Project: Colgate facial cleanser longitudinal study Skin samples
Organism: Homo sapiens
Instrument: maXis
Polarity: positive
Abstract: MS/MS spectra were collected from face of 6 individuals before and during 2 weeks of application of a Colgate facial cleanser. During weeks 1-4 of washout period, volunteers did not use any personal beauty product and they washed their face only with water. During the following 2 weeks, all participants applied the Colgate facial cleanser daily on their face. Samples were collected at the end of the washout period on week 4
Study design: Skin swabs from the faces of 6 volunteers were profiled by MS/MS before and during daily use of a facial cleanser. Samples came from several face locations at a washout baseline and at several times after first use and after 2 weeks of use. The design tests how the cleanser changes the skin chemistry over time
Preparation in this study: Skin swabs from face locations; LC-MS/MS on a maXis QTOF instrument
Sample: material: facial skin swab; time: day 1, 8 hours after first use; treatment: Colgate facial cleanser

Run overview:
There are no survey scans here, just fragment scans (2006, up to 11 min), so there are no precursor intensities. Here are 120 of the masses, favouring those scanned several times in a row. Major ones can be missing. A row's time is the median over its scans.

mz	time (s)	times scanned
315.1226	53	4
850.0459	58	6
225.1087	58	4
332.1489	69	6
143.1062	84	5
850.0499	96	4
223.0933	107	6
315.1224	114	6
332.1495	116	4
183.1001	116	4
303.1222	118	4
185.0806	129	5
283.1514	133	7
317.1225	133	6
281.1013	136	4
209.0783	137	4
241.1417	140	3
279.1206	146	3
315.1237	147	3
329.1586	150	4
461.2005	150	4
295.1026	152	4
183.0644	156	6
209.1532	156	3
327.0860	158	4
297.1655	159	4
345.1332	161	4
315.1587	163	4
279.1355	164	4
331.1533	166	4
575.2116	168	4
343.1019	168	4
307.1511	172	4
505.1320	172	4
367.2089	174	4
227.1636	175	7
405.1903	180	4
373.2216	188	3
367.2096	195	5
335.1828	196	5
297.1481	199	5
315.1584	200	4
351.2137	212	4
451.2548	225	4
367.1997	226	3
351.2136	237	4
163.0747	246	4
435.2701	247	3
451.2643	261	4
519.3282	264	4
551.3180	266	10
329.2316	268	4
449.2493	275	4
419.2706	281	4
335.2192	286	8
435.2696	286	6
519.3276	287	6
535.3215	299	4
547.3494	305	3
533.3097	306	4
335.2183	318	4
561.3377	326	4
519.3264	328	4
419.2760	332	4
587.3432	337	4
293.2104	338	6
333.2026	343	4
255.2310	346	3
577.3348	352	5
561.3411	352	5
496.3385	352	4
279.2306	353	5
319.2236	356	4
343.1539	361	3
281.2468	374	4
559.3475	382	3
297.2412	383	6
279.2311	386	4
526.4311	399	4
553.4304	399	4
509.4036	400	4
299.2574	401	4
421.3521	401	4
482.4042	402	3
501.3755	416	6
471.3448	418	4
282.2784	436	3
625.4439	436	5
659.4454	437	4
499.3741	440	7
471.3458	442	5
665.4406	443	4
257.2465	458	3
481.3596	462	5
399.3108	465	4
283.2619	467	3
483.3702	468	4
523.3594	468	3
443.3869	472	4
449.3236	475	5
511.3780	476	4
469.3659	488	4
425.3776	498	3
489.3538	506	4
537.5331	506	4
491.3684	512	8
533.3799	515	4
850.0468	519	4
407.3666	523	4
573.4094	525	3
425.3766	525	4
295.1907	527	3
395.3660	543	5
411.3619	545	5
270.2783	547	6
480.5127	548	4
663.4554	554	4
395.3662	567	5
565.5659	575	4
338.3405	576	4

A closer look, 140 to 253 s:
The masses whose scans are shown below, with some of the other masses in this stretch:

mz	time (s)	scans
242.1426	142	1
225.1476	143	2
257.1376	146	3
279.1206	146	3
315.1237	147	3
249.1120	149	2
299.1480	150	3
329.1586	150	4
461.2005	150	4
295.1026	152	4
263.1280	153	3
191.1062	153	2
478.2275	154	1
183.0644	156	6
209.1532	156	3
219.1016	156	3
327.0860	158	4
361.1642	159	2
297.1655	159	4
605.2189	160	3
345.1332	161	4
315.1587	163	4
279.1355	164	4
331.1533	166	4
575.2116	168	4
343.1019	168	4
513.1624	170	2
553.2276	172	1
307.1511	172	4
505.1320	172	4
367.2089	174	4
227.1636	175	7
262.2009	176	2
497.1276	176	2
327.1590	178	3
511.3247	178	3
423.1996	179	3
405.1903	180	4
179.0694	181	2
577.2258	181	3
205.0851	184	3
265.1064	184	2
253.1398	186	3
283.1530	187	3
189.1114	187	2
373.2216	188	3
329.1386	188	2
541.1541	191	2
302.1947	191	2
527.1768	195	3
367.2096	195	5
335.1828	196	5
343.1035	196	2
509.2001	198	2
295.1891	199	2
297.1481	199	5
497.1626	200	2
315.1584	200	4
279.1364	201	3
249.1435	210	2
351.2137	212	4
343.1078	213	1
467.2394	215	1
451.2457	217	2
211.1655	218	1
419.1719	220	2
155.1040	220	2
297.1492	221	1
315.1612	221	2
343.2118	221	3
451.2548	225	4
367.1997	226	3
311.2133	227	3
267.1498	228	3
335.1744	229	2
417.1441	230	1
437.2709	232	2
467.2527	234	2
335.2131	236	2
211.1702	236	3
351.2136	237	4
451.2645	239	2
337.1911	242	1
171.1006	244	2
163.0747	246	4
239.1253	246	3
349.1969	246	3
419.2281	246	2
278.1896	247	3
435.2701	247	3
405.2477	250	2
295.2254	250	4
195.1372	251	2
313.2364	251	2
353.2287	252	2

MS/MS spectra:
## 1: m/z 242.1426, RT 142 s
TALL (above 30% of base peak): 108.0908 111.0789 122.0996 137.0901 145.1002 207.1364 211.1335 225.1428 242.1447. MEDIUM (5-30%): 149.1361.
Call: Unknown.

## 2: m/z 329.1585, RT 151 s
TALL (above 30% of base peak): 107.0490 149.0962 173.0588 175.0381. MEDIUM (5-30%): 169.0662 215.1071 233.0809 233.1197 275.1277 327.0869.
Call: Ion formula C16H25O7+; adduct and structure open. May be an in-source fragment. Estimated probability 1.00.
Peak assignments:
  275.1277 C16H19O4+ (loss of 3 H2O)
  233.0809 C13H13O4+
  215.1071 C14H15O2+
  175.0381 C10H7O3+
  173.0588 C11H9O2+
  149.0962 C10H13O+ (loss of C6H12O6)
  107.0490 C7H7O+

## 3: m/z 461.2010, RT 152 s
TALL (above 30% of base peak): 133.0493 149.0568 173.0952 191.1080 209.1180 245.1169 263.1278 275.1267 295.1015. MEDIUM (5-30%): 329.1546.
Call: Likely CC(CCc1ccc(O)cc1)OC1OC(COC2OCC(O)(CO)C2O)C(O)C(O)C1O or a close isomer (C21H32O11, [M+H]+). Estimated probability 0.80. Class: Fatty Acyls.
Peak assignments:
  295.1015 C11H19O9+ (loss of C10H14O2)
  263.1278 C15H19O4+ (loss of C6H14O7)
  245.1169 C15H17O3+
  209.1180 C12H17O3+
  173.0952 C12H13O+
  133.0493 C5H9O4+
Structure candidates for C21H32O11 [M+H]+, most likely first:
  CC(CCc1ccc(O)cc1)OC1OC(COC2OCC(O)(CO)C2O)C(O)C(O)C1O 0.10
  not listed 0.90

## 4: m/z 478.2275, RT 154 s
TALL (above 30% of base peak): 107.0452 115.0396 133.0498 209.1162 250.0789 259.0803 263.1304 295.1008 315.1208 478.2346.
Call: Elutes with scan 3, and together they fit one molecule, C21H32O11, as [M+H]+ there and [M+NH4]+ here. So this ion is probably C21H36NO11+.
Peak assignments:
  315.1208 C18H19O5+
  295.1008 C11H19O9+ (loss of C10H17NO2)
  259.0803 C11H15O7+
  209.1162 C12H17O3+
  133.0498 C5H9O4+
  115.0396 C5H7O3+

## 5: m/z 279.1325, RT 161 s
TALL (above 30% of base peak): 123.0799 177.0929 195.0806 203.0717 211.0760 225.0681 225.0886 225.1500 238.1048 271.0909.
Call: No annotation.

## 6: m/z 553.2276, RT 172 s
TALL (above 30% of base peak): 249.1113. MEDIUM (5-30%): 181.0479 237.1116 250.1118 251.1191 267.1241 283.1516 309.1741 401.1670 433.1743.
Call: Ion formula probably C27H37O12+. Estimated probability 0.57.
Peak assignments:
  401.1670 C15H29O12+ (loss of C12H8)
  283.1516 C15H23O5+
  267.1241 C14H19O5+
  249.1113 C14H17O4+
  237.1116 C13H17O4+
  181.0479 C9H9O4+

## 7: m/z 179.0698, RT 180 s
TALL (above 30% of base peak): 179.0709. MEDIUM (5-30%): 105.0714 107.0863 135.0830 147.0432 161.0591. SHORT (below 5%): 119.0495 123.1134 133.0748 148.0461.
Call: C10H11O3+; most likely C10H10O3 as [M+H]+. No structure assigned. Estimated probability 0.98.
Peak assignments:
  179.0709 C10H11O3+ (precursor)
  161.0591 C10H9O2+ (loss of H2O)
  147.0432 C9H7O2+ (loss of CH4O)
  119.0495 C8H7O+ (loss of C2H4O2)
  107.0863 C8H11+ (loss of C2O3)
Structure candidates for C10H10O3 [M+H]+, most likely first:
  Coniferyl aldehyde, COc1cc(C=CC=O)ccc1O 0.29
  3-(3-hydroxy-4-methoxyphenyl)prop-2-enal, COc1ccc(C=CC=O)cc1O 0.09
  3-(2-hydroxy-3-methoxyphenyl)prop-2-enal, COc1cccc(C=CC=O)c1O 0.06
  not listed 0.56

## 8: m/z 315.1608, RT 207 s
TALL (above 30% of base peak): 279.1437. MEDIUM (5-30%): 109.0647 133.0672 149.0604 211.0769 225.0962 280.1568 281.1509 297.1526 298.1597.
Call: Ion formula C19H23O4+; adduct and structure open. This scan alone may not settle the call.

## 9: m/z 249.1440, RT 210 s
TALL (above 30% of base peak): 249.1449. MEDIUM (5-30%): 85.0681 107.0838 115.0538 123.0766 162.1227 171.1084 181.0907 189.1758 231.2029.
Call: Ion formula probably C13H22NaO3+. This scan alone may not settle the call.

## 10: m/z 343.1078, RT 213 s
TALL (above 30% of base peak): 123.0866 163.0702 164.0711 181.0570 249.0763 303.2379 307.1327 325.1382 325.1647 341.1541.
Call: Neutral losses: HCl to 307.1327, C6H10O5 to 181.0570.

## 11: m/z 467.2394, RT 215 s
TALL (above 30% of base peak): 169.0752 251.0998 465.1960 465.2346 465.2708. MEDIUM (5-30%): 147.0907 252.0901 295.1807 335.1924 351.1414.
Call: Not annotated.

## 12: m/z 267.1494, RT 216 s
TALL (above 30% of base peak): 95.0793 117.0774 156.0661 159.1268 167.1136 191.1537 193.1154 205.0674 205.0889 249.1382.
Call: Neutral losses: H2O to 249.1382.

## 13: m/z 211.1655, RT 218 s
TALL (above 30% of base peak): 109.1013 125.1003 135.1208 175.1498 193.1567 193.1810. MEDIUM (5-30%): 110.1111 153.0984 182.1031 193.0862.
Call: Unknown.

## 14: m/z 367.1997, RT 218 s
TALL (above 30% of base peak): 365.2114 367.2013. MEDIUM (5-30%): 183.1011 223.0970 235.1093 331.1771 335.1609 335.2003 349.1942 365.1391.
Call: Ion formula probably C22H27N2O3+. This scan alone may not settle the call.

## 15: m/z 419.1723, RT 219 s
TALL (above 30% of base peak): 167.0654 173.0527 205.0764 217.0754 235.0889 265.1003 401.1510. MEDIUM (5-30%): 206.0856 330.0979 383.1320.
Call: Ion formula C22H27O8+; adduct and structure open. This scan alone may not settle the call. Much of the strong signal is not assigned to this ion.

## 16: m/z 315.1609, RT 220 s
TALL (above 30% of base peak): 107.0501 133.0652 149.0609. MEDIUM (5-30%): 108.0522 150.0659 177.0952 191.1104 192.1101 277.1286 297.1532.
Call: C19H23O4+; most likely C19H22O4 as [M+H]+. No structure assigned. This scan alone may not settle the call. Estimated probability 0.80.
Peak assignments:
  133.0652 C9H9O+ (loss of C10H14O3)
  107.0501 C7H7O+

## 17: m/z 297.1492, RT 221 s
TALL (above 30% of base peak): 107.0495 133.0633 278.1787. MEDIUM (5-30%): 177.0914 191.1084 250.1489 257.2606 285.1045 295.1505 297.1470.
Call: Ion formula probably C19H21O3+. Much of the strong signal is not assigned to this ion.

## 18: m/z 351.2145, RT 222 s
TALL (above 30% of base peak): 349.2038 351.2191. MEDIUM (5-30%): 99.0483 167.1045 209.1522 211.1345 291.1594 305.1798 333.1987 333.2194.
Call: Ion formula probably C20H31O5+. This scan alone may not settle the call.

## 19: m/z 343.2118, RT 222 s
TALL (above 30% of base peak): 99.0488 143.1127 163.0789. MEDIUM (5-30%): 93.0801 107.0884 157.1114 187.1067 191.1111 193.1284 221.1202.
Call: Unknown.

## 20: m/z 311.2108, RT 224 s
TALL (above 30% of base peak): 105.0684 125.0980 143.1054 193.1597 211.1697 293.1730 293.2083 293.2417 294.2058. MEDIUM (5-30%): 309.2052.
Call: Unassigned.

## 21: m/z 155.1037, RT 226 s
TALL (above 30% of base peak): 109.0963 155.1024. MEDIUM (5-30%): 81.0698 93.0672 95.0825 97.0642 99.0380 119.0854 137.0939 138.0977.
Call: Neutral losses: H2O to 137.0939, C2H4O2 to 95.0825. Small ions: 81.0698 C6H9+.

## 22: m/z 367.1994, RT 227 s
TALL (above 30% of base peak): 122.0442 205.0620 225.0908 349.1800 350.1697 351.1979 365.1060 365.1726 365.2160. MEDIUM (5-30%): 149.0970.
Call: Small ions: 149.0970 C10H13O+.

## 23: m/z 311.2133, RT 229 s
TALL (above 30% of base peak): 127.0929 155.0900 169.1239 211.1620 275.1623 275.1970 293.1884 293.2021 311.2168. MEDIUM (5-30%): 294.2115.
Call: Neutral losses: H2O to 293.2021.

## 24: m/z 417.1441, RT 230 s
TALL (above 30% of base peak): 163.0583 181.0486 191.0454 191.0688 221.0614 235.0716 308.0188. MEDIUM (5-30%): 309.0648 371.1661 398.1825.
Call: Candidate ion formulas, none certain: C22H23F2N2O2S+ 0.16.

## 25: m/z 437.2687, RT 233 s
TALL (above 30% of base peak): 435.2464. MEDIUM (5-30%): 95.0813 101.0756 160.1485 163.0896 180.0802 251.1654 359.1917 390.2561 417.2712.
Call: Not annotated.

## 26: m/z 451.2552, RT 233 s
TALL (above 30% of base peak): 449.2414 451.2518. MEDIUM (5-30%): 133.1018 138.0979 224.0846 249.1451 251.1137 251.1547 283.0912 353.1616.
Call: Small ions: 133.1018 C10H13+.

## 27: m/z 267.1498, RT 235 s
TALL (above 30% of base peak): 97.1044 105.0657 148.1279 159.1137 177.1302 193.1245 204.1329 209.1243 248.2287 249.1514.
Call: Unknown.

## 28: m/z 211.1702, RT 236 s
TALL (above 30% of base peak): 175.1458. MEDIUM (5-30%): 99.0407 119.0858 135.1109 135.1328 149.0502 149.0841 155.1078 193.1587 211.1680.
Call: Ion formula C13H23O2+; adduct and structure open. This scan alone may not settle the call.

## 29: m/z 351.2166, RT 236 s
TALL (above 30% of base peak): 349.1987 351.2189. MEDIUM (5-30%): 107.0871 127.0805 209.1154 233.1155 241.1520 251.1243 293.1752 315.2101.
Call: Ion formula probably C20H31O5+.

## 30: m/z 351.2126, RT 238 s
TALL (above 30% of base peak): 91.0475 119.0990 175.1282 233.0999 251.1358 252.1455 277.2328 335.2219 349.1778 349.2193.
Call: Ion formula probably C20H31O5+. This scan alone may not settle the call.

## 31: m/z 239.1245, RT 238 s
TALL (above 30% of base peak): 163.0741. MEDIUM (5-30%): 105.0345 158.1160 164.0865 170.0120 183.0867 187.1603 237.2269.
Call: Ion formula probably C11H20NaO4+. This scan alone may not settle the call.

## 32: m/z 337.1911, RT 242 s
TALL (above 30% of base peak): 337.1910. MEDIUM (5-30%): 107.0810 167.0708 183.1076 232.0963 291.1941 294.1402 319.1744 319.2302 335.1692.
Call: Ion formula probably C21H25N2O2+.

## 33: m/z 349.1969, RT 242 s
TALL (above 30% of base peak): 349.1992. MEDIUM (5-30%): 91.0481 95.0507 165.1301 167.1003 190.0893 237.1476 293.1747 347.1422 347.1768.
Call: Ion formula probably C18H30NaO5+. This scan alone may not settle the call.

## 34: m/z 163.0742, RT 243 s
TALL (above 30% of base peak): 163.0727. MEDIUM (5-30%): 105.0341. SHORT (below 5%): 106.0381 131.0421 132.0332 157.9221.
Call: Candidate ion formulas, none certain: C10H11O2+ 0.35.

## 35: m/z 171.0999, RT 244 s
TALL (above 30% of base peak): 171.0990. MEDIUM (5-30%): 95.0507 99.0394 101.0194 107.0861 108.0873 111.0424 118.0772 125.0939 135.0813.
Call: Neutral losses: CH2O2 to 125.0939.

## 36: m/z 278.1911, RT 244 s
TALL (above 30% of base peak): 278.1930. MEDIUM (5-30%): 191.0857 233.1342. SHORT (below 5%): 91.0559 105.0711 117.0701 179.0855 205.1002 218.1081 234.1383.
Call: Neutral losses: C2H7N to 233.1342. Small ions: 117.0701 C9H9+.

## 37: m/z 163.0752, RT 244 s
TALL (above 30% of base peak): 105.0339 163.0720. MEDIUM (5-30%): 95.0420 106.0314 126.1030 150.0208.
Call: Candidate ion formulas, none certain: C10H11O2+ 0.50.

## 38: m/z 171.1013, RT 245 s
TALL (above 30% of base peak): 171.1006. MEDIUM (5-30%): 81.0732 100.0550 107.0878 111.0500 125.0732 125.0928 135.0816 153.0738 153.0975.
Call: Ion formula probably C9H15O3+.

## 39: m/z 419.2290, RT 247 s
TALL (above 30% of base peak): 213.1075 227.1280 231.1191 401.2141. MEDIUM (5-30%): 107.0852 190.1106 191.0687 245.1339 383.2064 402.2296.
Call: Ion formula probably C20H35O9+.
Peak assignments:
  401.2141 C20H33O8+ (loss of H2O)
  383.2064 C20H31O7+ (loss of 2 H2O)
  227.1280 C12H19O4+ (loss of C8H16O5)
  191.0687 C11H11O3+
  107.0852 C8H11+

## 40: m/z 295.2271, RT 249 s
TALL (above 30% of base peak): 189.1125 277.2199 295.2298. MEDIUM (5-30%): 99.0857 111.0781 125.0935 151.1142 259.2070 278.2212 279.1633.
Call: Neutral losses: 2 H2O to 259.2070.

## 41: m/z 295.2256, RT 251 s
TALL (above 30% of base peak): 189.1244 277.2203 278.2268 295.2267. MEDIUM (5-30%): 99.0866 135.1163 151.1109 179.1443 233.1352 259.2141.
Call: Ion formula probably C18H31O3+.

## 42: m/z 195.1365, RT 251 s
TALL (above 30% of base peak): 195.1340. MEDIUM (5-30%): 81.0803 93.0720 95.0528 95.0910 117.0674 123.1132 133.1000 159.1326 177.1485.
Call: No confident match or formula.

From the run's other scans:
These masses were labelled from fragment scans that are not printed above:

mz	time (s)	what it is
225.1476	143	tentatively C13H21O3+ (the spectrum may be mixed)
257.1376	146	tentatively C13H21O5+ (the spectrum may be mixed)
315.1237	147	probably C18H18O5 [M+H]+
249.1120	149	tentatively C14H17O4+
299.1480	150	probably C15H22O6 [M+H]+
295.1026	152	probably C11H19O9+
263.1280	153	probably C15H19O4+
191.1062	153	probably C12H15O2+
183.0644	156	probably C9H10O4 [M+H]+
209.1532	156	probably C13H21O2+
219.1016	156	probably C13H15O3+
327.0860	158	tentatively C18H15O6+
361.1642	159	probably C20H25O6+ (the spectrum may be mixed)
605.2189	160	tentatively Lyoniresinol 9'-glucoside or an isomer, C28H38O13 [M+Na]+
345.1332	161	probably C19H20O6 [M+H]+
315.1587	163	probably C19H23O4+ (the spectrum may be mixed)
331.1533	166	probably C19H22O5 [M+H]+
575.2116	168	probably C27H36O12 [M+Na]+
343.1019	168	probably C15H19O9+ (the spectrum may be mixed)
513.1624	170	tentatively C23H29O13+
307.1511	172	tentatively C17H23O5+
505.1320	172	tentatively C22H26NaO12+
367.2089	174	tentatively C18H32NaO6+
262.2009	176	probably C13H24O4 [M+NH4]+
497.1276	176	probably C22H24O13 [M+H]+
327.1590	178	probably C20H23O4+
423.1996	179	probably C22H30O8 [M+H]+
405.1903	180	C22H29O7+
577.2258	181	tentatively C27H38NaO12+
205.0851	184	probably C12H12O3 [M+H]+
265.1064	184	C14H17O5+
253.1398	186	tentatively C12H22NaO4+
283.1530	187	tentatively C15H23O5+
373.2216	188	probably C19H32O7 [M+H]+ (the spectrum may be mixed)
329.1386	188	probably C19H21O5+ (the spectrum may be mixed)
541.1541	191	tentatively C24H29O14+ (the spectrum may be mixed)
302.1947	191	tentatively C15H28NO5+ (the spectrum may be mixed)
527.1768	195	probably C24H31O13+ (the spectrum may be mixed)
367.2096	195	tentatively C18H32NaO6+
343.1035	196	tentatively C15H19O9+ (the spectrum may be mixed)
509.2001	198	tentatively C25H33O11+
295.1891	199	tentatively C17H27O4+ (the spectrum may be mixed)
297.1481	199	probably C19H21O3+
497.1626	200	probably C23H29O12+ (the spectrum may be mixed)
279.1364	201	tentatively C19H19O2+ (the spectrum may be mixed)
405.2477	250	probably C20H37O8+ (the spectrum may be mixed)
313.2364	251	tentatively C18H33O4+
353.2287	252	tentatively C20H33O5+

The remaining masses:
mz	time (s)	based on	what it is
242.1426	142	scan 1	unknown
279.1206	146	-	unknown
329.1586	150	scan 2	C16H25O7+
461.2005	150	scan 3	likely CC(CCc1ccc(O)cc1)OC1OC(COC2OCC(O)(CO)C2O)C(O)C(O)C1O or an isomer, C21H32O11 [M+H]+
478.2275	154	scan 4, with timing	probably [M+NH4]+ of the molecule that gives 461.2005 (C21H32O11)
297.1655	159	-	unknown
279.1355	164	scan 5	unknown
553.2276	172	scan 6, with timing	probably [M+H]+ of the molecule that gives 575.2116 (C27H36O12)
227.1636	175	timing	probably [M+H-H2O]+ of the molecule that gives 262.2009 (C13H24O4)
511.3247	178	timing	probably [2M+Na]+ of the molecule that gives 262.2009 (C13H24O4)
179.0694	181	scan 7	probably C10H10O3 [M+H]+
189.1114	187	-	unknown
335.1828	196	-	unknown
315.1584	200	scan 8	probably C19H23O4+
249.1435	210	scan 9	tentatively C13H22NaO3+
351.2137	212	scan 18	tentatively C20H31O5+
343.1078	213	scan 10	unknown
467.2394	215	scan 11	unknown
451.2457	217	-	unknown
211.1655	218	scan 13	unknown
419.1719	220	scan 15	probably C22H27O8+ (the spectrum may be mixed)
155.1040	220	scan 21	unknown
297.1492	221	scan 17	tentatively C19H21O3+ (the spectrum may be mixed)
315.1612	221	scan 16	probably C19H22O4 [M+H]+
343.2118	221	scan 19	unknown
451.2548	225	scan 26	unknown
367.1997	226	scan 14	tentatively C22H27N2O3+
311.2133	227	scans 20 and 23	unknown
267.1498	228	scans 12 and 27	unknown
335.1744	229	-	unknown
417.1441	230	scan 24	unknown
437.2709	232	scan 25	unknown
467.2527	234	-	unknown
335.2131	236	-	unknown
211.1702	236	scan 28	probably C13H23O2+
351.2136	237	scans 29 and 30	tentatively C20H31O5+
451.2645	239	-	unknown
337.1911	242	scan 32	tentatively C21H25N2O2+
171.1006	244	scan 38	tentatively C9H15O3+
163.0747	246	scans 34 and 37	unknown
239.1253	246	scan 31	tentatively C11H20NaO4+
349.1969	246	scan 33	tentatively C18H30NaO5+
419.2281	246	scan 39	tentatively C20H35O9+
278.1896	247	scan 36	unknown
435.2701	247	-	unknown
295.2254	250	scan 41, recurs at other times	tentatively C18H31O3+ (perhaps background, or a peak's tail)
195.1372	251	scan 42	unknown

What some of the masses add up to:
- At 150 s, 2 masses probably come from one molecule, likely CC(CCc1ccc(O)cc1)OC1OC(COC2OCC(O)(CO)C2O)C(O)C(O)C1O or an isomer (C21H32O11): 461.2005 [M+H]+ and 478.2275 [M+NH4]+.
- At 168 s, 2 masses probably come from one molecule, C27H36O12: 575.2116 [M+Na]+ and 553.2276 [M+H]+.
- At 176 s, 3 masses probably come from one molecule, C13H24O4: 262.2009 [M+NH4]+, 227.1636 [M+H-H2O]+ and 511.3247 [2M+Na]+.